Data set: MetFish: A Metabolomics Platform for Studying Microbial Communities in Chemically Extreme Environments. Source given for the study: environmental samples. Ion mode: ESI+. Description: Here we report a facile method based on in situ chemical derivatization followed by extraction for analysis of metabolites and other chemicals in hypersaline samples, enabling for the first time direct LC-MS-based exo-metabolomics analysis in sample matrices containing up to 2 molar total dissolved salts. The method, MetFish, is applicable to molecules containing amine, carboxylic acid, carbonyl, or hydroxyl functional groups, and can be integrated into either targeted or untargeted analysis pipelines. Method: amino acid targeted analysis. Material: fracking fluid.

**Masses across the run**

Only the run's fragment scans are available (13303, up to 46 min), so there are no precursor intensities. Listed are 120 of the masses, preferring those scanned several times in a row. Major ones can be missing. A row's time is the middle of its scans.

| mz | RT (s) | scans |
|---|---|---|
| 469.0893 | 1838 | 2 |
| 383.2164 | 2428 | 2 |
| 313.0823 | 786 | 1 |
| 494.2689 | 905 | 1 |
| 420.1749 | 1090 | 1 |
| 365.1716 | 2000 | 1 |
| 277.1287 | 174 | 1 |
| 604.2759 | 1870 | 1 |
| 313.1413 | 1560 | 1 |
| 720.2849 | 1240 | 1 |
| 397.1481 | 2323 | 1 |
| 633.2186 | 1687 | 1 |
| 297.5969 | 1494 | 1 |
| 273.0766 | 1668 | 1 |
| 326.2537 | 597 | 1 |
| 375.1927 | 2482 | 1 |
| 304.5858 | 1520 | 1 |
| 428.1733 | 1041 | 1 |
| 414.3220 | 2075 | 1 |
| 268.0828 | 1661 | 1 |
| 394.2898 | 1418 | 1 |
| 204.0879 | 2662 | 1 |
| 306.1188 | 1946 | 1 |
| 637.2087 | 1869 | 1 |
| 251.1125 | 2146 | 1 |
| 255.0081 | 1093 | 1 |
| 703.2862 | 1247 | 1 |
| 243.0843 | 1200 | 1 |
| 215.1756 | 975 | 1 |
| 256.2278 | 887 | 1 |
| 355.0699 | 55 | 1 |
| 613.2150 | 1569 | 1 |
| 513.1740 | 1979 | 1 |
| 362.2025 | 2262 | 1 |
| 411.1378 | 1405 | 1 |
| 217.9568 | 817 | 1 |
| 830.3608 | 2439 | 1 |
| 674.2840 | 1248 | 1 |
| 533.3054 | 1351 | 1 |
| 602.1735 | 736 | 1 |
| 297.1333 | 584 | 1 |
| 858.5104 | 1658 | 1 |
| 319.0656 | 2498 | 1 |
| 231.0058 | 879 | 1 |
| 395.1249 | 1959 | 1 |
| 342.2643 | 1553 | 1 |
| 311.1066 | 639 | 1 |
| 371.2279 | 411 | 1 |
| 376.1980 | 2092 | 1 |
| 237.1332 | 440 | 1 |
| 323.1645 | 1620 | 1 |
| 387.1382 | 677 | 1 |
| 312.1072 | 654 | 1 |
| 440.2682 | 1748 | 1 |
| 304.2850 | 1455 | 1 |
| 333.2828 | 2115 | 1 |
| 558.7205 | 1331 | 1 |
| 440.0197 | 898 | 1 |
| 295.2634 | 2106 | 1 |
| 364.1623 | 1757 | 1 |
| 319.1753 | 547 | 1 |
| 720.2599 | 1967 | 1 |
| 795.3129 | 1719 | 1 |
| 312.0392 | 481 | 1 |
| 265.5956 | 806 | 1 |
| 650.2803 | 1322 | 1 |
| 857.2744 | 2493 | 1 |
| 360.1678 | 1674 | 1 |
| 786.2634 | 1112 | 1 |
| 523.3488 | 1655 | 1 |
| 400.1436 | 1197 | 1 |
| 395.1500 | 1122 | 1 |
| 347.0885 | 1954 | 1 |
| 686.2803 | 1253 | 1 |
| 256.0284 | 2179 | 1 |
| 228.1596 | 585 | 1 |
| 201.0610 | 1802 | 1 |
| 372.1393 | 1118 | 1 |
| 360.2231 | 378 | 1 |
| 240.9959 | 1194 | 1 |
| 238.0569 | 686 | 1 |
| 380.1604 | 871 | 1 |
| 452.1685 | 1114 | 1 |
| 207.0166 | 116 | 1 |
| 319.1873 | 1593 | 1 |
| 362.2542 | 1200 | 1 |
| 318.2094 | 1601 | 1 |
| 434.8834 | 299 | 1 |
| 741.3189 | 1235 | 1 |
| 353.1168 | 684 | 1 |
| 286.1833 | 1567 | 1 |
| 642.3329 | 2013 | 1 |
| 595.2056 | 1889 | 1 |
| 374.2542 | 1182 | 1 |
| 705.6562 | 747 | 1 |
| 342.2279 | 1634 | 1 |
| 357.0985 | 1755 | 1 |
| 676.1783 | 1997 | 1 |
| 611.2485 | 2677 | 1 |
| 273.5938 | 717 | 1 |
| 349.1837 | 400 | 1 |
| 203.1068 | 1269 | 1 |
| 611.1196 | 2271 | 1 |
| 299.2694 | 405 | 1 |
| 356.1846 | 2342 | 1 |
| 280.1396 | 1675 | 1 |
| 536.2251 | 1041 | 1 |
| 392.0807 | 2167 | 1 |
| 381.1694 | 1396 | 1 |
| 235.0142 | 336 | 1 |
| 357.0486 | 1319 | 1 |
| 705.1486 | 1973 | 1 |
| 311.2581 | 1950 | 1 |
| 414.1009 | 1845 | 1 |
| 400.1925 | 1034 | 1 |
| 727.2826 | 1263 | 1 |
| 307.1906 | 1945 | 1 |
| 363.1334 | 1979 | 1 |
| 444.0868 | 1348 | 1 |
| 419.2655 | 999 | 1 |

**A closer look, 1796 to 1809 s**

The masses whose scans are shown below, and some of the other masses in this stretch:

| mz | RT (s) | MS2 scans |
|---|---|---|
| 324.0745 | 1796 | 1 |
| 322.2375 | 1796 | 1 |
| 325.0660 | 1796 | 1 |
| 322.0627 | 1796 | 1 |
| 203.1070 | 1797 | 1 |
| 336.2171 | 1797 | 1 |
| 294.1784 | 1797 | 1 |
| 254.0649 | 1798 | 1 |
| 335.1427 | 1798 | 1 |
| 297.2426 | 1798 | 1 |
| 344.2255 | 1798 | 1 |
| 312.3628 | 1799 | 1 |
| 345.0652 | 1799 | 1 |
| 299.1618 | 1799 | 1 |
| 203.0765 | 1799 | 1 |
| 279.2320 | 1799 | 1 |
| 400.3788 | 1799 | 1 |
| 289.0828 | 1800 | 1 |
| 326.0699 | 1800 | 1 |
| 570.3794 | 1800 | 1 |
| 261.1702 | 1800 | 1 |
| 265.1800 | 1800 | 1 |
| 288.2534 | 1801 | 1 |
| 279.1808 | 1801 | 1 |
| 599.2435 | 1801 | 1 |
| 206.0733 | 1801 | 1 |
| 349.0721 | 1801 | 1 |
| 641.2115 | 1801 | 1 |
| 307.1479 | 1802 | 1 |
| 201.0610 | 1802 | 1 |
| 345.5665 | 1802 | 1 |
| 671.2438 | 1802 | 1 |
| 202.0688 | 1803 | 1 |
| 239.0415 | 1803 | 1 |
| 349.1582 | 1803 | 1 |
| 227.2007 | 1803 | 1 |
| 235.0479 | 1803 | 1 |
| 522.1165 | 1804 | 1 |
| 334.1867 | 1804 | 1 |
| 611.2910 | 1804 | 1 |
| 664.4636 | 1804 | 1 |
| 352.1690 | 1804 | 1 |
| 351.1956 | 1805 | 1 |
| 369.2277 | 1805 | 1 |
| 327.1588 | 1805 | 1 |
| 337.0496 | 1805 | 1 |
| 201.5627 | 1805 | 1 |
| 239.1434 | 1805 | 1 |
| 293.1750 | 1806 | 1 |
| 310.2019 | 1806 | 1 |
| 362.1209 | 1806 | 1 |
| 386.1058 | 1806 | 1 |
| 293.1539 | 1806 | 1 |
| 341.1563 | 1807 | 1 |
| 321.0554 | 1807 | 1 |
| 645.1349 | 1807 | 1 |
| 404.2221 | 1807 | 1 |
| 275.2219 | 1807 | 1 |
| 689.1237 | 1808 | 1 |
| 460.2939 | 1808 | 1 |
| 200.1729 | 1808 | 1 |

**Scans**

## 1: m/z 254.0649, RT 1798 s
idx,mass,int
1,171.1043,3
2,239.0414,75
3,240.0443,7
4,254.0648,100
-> Tentatively 5-(dimethylamino)naphthalene-1-sulfonyl fluoride, CN(C)c1cccc2c(S(=O)(=O)F)cccc12 (C12H12FNO2S, [M+H]+).
Ranked candidates for C12H12FNO2S [M+H]+:
  5-(dimethylamino)naphthalene-1-sulfonyl fluoride, CN(C)c1cccc2c(S(=O)(=O)F)cccc12 (69%)
  other (31%)
Peak assignments:
  254.0648: C12H13FNO2S+ (precursor)
  239.0414: C11H10FNO2S+•

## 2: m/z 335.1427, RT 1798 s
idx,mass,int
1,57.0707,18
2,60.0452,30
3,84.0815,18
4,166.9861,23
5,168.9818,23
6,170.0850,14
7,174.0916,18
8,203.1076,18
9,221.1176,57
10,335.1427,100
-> Best ion formula, uncertain: C17H23N2O3S+. This ion alone may not settle the call.
Peak assignments:
  335.1427: C17H23N2O3S+ (precursor)
  221.1176: C13H17O3+
  203.1076: C13H15O2+
  170.0850: C11H10N2+•
  84.0815: C5H10N+
  60.0452: C2H6NO+
  57.0707: C4H9+

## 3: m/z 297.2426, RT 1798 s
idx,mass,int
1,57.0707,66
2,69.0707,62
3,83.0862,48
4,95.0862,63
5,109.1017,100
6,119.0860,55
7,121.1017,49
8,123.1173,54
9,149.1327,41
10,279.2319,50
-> Composition C18H33O3+; not identified further.
Peak assignments:
  149.1327: C11H17+
  123.1173: C9H15+
  121.1017: C9H13+
  119.0860: C9H11+
  109.1017: C8H13+
  95.0862: C7H11+
  83.0862: C6H11+
  69.0707: C5H9+
  57.0707: C4H9+

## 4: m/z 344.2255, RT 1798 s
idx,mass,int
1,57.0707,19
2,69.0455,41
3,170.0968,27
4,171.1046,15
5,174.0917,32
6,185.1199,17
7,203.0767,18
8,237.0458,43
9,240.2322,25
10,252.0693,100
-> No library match. No formula scored well. Small ions: 69.0455 C3H5N2+, 57.0707 C4H9+.

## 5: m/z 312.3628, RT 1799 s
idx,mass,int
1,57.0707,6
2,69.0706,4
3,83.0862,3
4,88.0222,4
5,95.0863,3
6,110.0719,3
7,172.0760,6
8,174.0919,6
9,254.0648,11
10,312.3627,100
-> Best ion formula, uncertain: C21H46N+. This spectrum alone may not be enough to confirm it.

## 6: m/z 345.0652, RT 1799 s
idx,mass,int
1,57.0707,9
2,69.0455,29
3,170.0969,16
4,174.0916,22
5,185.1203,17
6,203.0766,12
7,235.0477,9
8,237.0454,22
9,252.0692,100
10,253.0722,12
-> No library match. Ranked ion formulas (unconfirmed): C15H13N4O4S+ 0.13. Small ions: 69.0455 C3H5N2+, 57.0707 C4H9+.

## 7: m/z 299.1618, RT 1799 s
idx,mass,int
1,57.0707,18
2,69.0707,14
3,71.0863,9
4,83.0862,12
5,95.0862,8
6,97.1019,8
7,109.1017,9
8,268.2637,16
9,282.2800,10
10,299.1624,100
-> Best ion formula, uncertain: C17H24NaO3+.
Peak assignments:
  299.1624: C17H24NaO3+ (precursor)
  109.1017: C8H13+
  97.1019: C7H13+
  95.0862: C7H11+
  83.0862: C6H11+
  71.0863: C5H11+
  69.0707: C5H9+
  57.0707: C4H9+

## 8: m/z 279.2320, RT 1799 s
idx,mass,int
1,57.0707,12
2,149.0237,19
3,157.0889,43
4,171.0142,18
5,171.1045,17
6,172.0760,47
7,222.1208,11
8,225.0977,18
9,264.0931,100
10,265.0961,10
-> Composition C18H31O2+; not identified further. This ion alone may not settle the call.

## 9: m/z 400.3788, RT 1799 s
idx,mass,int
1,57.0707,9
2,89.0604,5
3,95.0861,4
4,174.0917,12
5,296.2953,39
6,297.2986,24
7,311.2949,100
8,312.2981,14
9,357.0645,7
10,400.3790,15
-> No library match. Ranked ion formulas (unconfirmed): C24H50NO3+ 0.57. The first would be C24H49NO3 as [M+H]+. If C24H50NO3+: fragments: 311.2949 C20H39O2+, 296.2953 C19H38NO+, 95.0861 C7H11+, 57.0707 C4H9+.

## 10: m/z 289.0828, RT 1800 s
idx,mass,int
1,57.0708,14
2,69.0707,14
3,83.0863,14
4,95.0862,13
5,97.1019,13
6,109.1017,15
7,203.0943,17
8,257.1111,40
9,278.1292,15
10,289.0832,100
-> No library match. No formula scored well. Small ions: 109.1017 C8H13+, 97.1019 C7H13+, 95.0862 C7H11+, 83.0863 C6H11+, 69.0707 C5H9+, 57.0708 C4H9+.

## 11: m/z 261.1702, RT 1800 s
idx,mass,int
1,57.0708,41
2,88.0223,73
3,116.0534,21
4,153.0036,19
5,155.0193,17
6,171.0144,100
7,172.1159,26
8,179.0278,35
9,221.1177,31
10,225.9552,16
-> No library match. No formula scored well. Small ions: 57.0708 C4H9+.

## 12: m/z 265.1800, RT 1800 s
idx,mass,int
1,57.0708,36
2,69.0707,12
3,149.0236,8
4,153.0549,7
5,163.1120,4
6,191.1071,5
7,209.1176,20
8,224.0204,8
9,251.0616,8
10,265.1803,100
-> C16H25O3+; most likely C16H24O3 as [M+H]+. No structure assigned.
Peak assignments:
  265.1803: C16H25O3+ (precursor)
  209.1176: C12H17O3+ (loss of C4H8)
  191.1071: C12H15O2+ (loss of C4H10O)
  163.1120: C11H15O+
  153.0549: C8H9O3+
  69.0707: C5H9+
  57.0708: C4H9+

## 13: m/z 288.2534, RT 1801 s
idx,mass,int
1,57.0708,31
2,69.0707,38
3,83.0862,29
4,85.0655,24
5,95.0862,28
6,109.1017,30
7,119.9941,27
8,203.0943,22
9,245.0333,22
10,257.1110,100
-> Best ion formula, uncertain: C16H34NO3+.
Peak assignments:
  109.1017: C8H13+
  95.0862: C7H11+
  85.0655: C5H9O+
  83.0862: C6H11+
  69.0707: C5H9+
  57.0708: C4H9+

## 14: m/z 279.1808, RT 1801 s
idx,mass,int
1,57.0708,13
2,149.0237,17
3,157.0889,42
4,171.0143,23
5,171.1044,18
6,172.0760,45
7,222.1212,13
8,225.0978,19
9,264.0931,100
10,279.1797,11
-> Best ion formula, uncertain: C13H27O6+. This spectrum alone may not be enough to confirm it.

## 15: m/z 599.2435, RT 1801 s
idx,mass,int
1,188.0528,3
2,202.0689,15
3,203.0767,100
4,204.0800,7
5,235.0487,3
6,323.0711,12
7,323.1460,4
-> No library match. Ranked ion formulas (unconfirmed): C31H39N2O8S+ 0.11.

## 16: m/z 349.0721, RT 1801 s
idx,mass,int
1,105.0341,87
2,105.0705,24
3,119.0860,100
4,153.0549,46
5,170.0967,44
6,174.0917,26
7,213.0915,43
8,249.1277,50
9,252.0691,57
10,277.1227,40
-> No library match. No formula scored well. Small ions: 119.0860 C9H11+, 105.0705 C8H9+.

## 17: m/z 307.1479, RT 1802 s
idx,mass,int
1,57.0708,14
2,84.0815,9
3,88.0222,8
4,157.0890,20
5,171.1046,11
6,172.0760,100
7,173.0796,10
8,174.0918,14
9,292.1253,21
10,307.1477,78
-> C16H23N2O2S+; most likely C16H22N2O2S as [M+H]+. No structure assigned. Likely class: Naphthalenes.
Peak assignments:
  307.1477: C16H23N2O2S+ (precursor)
  292.1253: C15H20N2O2S+•
  172.0760: C11H10NO+
  157.0890: C11H11N+•
  88.0222: C3H6NS+
  84.0815: C5H10N+
  57.0708: C4H9+

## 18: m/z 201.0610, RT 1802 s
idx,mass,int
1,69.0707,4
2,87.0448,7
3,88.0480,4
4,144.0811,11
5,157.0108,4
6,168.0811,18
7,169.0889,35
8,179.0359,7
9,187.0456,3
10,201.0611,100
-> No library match. No formula scored well.

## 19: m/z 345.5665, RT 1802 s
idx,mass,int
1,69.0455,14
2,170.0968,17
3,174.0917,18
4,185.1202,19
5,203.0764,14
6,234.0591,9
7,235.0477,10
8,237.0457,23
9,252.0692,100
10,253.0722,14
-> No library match. No formula scored well. Small ions: 69.0455 C3H5N2+.

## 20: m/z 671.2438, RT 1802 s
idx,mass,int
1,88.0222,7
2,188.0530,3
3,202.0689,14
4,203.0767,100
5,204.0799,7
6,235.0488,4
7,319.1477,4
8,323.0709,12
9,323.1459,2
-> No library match. Ranked ion formulas (unconfirmed): C37H39N2O8S+ 0.15.

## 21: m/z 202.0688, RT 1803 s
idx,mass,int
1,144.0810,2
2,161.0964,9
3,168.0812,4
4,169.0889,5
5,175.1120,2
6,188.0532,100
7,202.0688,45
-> Composition C12H12NS+; not identified further.
Peak assignments:
  202.0688: C12H12NS+ (precursor)
  188.0532: C11H10NS+ (loss of CH2)

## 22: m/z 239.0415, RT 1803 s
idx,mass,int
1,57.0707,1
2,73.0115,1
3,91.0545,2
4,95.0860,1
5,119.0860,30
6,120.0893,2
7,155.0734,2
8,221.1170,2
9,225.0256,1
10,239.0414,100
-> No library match. Ranked ion formulas (unconfirmed): C11H12ClN2S+ 0.27. Small ions: 91.0545 C7H7+.

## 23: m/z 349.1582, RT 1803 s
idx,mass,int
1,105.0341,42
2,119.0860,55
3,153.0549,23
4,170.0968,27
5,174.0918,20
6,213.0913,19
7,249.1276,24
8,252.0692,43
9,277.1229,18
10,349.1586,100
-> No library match. Ranked ion formulas (unconfirmed): C18H25N2O3S+ 0.52. The first would be C18H24N2O3S as [M+H]+. If C18H25N2O3S+: assigned ions: 252.0692 C12H14NO3S+, 213.0913 C14H13O2+, 153.0549 C8H9O3+, 119.0860 C9H11+, 105.0341 C7H5O+.

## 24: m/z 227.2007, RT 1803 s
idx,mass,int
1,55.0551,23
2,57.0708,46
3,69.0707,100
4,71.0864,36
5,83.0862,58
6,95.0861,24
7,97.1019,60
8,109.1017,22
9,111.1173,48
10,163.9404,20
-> Composition C14H27O2+; not identified further. Likely class: Fatty Acyls.
Peak assignments:
  111.1173: C8H15+
  109.1017: C8H13+
  97.1019: C7H13+
  95.0861: C7H11+
  83.0862: C6H11+
  71.0864: C5H11+
  69.0707: C5H9+
  57.0708: C4H9+
  55.0551: C4H7+

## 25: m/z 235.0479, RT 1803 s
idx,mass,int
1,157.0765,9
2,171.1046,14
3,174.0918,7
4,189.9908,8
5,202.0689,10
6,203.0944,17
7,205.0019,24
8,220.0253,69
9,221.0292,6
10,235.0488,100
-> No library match. Ranked ion formulas (unconfirmed): C7H12N2O5P+ 0.11. Precursor loses C2H7N to 189.9908.

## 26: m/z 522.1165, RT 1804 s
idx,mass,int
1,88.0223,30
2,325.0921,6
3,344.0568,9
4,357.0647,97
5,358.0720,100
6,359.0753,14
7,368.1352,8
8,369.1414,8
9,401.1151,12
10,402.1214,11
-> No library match. Ranked ion formulas (unconfirmed): C20H25N3NaO10S+ 0.19.

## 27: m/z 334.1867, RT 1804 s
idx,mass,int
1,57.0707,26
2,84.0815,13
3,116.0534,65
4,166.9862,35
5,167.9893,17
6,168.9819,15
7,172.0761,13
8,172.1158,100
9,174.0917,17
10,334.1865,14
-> Best ion formula, uncertain: C16H32NO2S2+.
Peak assignments:
  334.1865: C16H32NO2S2+ (precursor)
  172.1158: C9H18NS+
  116.0534: C5H10NS+
  84.0815: C5H10N+
  57.0707: C4H9+

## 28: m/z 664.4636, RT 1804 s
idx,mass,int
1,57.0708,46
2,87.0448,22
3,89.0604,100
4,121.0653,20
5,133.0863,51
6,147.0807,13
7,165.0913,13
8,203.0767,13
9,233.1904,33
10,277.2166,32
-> C34H66NO11+; most likely C34H62O11 as [M+NH4]+. No structure assigned.
Ranked candidates for C34H62O11 [M+NH4]+:
  Oxtoxynol-10, CC(C)(C)CC(C)(C)c1ccc(OCCOCCOCCOCCOCCOCCOCCOCCOCCOCCO)cc1 (48%)
  CCCCCCCCc1ccc(OCCOCCOCCOCCOCCOCCOCCOCCOCCOCCO)cc1 (10%)
  other (42%)
Peak assignments:
  277.2166: C18H29O2+
  233.1904: C16H25O+
  165.0913: C10H13O2+
  147.0807: C10H11O+
  133.0863: C6H13O3+
  121.0653: C8H9O+
  89.0604: C4H9O2+
  87.0448: C4H7O2+
  57.0708: C4H9+

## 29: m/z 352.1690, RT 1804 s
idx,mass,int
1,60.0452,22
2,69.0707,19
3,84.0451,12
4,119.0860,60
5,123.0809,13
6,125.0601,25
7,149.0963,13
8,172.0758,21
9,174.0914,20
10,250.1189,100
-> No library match. Ranked ion formulas (unconfirmed): C17H26N3O3S+ 0.38. Small ions: 125.0601 C7H9O2+, 123.0809 C8H11O+, 119.0860 C9H11+, 84.0451 C4H6NO+, 69.0707 C5H9+, 60.0452 C2H6NO+.

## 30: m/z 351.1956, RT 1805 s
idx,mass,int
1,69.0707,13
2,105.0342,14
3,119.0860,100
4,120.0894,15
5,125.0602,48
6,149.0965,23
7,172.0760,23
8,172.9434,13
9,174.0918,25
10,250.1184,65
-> Best ion formula, uncertain: C23H27O3+.
Peak assignments:
  149.0965: C10H13O+
  125.0602: C7H9O2+
  119.0860: C9H11+
  105.0342: C7H5O+
  69.0707: C5H9+

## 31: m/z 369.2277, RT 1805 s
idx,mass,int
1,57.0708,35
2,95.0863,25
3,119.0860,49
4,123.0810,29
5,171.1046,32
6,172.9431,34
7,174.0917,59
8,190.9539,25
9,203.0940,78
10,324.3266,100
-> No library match. No formula scored well. Small ions: 123.0810 C8H11O+, 119.0860 C9H11+, 95.0863 C7H11+, 57.0708 C4H9+.

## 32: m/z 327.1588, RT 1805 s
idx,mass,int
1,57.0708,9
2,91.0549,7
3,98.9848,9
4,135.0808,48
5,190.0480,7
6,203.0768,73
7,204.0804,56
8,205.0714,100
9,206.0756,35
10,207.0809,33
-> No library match. No formula scored well. Small ions: 91.0549 C7H7+, 57.0708 C4H9+.

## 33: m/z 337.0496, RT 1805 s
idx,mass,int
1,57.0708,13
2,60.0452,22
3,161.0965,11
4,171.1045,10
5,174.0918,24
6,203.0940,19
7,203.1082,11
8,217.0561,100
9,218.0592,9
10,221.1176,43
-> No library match. No formula scored well. Small ions: 60.0452 C2H6NO+, 57.0708 C4H9+.

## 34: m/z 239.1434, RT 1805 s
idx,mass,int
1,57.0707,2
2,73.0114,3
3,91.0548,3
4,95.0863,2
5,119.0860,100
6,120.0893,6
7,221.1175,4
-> Composition C17H19O+; not identified further.
Peak assignments:
  119.0860: C9H11+

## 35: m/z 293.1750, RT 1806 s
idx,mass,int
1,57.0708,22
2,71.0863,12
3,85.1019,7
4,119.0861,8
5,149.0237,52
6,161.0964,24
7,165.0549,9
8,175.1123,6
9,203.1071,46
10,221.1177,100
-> C17H25O4+; most likely C17H24O4 as [M+H]+. No structure assigned. Likely class: Benzene and substituted derivatives.
Ranked candidates for C17H24O4 [M+H]+:
  monoisononyl phthalate, CC(C)CCCCCCOC(=O)c1ccccc1C(=O)O (11%)
  2-nonoxycarbonylbenzoic acid, CCCCCCCCCOC(=O)c1ccccc1C(=O)O (9%)
  other (80%)
Peak assignments:
  221.1177: C13H17O3+ (loss of C4H8O)
  203.1071: C13H15O2+ (loss of C4H10O2)
  175.1123: C12H15O+
  165.0549: C9H9O3+
  161.0964: C11H13O+
  149.0237: C8H5O3+
  119.0861: C9H11+
  85.1019: C6H13+
  71.0863: C5H11+
  57.0708: C4H9+

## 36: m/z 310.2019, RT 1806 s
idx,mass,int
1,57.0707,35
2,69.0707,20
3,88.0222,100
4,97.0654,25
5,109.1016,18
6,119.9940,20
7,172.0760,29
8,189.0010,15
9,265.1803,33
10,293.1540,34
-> Best ion formula, uncertain: C17H28NO4+. Much of the strong signal is not assigned to this ion.

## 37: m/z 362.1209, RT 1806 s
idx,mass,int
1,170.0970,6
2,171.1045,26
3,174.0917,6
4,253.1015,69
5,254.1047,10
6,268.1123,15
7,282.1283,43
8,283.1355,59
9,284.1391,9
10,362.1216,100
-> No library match. Ranked ion formulas (unconfirmed): C14H24N3O4S2+ 0.40.

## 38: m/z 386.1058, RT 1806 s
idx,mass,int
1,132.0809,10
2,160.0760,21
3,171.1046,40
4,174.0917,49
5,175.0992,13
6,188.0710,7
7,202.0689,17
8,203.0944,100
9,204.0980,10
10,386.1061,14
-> C20H20NO5S+; most likely C20H19NO5S as [M+H]+. No structure assigned. Likely class: Naphthalenes.
Peak assignments:
  386.1061: C20H20NO5S+ (precursor)
  203.0944: C12H13NO2+•
  202.0689: C12H12NS+
  188.0710: C11H10NO2+
  175.0992: C11H13NO+•
  160.0760: C10H10NO+
  132.0809: C9H10N+

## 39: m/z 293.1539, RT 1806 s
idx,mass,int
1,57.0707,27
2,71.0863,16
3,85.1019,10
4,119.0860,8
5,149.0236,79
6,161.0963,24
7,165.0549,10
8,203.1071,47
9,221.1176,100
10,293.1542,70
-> Best ion formula, uncertain: C20H21O2+. This spectrum alone may not be enough to confirm it.

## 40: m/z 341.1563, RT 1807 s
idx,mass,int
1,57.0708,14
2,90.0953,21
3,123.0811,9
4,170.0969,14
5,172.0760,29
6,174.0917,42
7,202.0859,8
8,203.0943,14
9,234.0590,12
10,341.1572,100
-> Best ion formula, uncertain: C15H26NaO7+. This spectrum alone may not be enough to confirm it.

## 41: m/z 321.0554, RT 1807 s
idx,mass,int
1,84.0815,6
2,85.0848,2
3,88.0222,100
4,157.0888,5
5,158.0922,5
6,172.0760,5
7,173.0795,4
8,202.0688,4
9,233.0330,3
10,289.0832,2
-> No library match. Ranked ion formulas (unconfirmed): C14H13N2O5S+ 0.11. Small ions: 84.0815 C5H10N+.

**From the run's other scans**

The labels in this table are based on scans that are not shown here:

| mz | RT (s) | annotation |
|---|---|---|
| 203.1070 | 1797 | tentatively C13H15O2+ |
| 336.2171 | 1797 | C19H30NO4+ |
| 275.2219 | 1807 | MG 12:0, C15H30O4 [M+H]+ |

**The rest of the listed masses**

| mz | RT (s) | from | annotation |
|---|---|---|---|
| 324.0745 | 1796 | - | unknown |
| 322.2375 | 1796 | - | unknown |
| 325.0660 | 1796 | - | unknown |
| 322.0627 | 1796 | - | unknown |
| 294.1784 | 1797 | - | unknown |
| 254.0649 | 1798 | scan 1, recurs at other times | tentatively 5-(dimethylamino)naphthalene-1-sulfonyl fluoride, C12H12FNO2S [M+H]+ (perhaps background, or a peak's tail) |
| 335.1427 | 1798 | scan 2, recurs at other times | tentatively C17H23N2O3S+ (perhaps background, or a peak's tail) |
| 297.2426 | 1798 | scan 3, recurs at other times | C18H33O3+ (perhaps background, or a peak's tail) |
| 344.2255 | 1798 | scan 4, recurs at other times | unknown (perhaps background, or a peak's tail) |
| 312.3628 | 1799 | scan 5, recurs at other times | tentatively C21H46N+ (perhaps background, or a peak's tail) |
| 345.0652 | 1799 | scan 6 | unknown |
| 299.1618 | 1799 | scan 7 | tentatively C17H24NaO3+ |
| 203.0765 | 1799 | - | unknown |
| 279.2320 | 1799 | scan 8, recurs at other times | probably C18H31O2+ (perhaps background, or a peak's tail) |
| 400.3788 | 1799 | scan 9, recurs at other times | unknown (perhaps background, or a peak's tail) |
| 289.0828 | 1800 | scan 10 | unknown |
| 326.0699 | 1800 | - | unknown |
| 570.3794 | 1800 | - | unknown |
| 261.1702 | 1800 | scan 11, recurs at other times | unknown (perhaps background, or a peak's tail) |
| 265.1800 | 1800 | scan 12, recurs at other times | probably C16H24O3 [M+H]+ (perhaps background, or a peak's tail) |
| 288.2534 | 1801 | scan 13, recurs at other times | tentatively C16H34NO3+ (perhaps background, or a peak's tail) |
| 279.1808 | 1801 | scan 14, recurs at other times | tentatively C13H27O6+ (perhaps background, or a peak's tail) |
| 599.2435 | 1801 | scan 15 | unknown |
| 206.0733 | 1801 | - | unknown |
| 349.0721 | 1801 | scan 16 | unknown |
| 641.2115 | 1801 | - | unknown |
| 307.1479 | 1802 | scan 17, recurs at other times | probably C16H22N2O2S [M+H]+ (perhaps background, or a peak's tail) |
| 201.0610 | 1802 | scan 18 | unknown |
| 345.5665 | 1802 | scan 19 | unknown |
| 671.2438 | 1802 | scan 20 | unknown |
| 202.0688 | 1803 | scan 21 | C12H12NS+ |
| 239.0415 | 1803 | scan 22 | unknown |
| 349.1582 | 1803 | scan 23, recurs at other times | unknown (perhaps background, or a peak's tail) |
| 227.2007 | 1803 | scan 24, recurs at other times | C14H27O2+ (perhaps background, or a peak's tail) |
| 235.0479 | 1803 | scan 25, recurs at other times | unknown (perhaps background, or a peak's tail) |
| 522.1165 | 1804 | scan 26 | unknown |
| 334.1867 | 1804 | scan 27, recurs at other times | tentatively C16H32NO2S2+ (perhaps background, or a peak's tail) |
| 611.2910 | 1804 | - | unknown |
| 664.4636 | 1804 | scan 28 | probably C34H62O11 [M+NH4]+ |
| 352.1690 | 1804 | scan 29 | unknown |
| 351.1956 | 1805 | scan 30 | tentatively C23H27O3+ |
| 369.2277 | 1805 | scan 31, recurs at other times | unknown (perhaps background, or a peak's tail) |
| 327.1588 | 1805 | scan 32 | unknown |
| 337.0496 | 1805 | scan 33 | unknown |
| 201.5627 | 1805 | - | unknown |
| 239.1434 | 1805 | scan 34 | C17H19O+ |
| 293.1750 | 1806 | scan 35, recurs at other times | probably C17H24O4 [M+H]+ (perhaps background, or a peak's tail) |
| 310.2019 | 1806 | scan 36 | tentatively C17H28NO4+ (the spectrum may be mixed) |
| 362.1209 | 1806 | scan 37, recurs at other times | unknown (perhaps background, or a peak's tail) |
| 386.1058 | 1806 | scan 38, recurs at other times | probably C20H19NO5S [M+H]+ (perhaps background, or a peak's tail) |
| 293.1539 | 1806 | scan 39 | tentatively C20H21O2+ |
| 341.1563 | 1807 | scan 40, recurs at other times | tentatively C15H26NaO7+ (perhaps background, or a peak's tail) |
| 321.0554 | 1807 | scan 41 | unknown |
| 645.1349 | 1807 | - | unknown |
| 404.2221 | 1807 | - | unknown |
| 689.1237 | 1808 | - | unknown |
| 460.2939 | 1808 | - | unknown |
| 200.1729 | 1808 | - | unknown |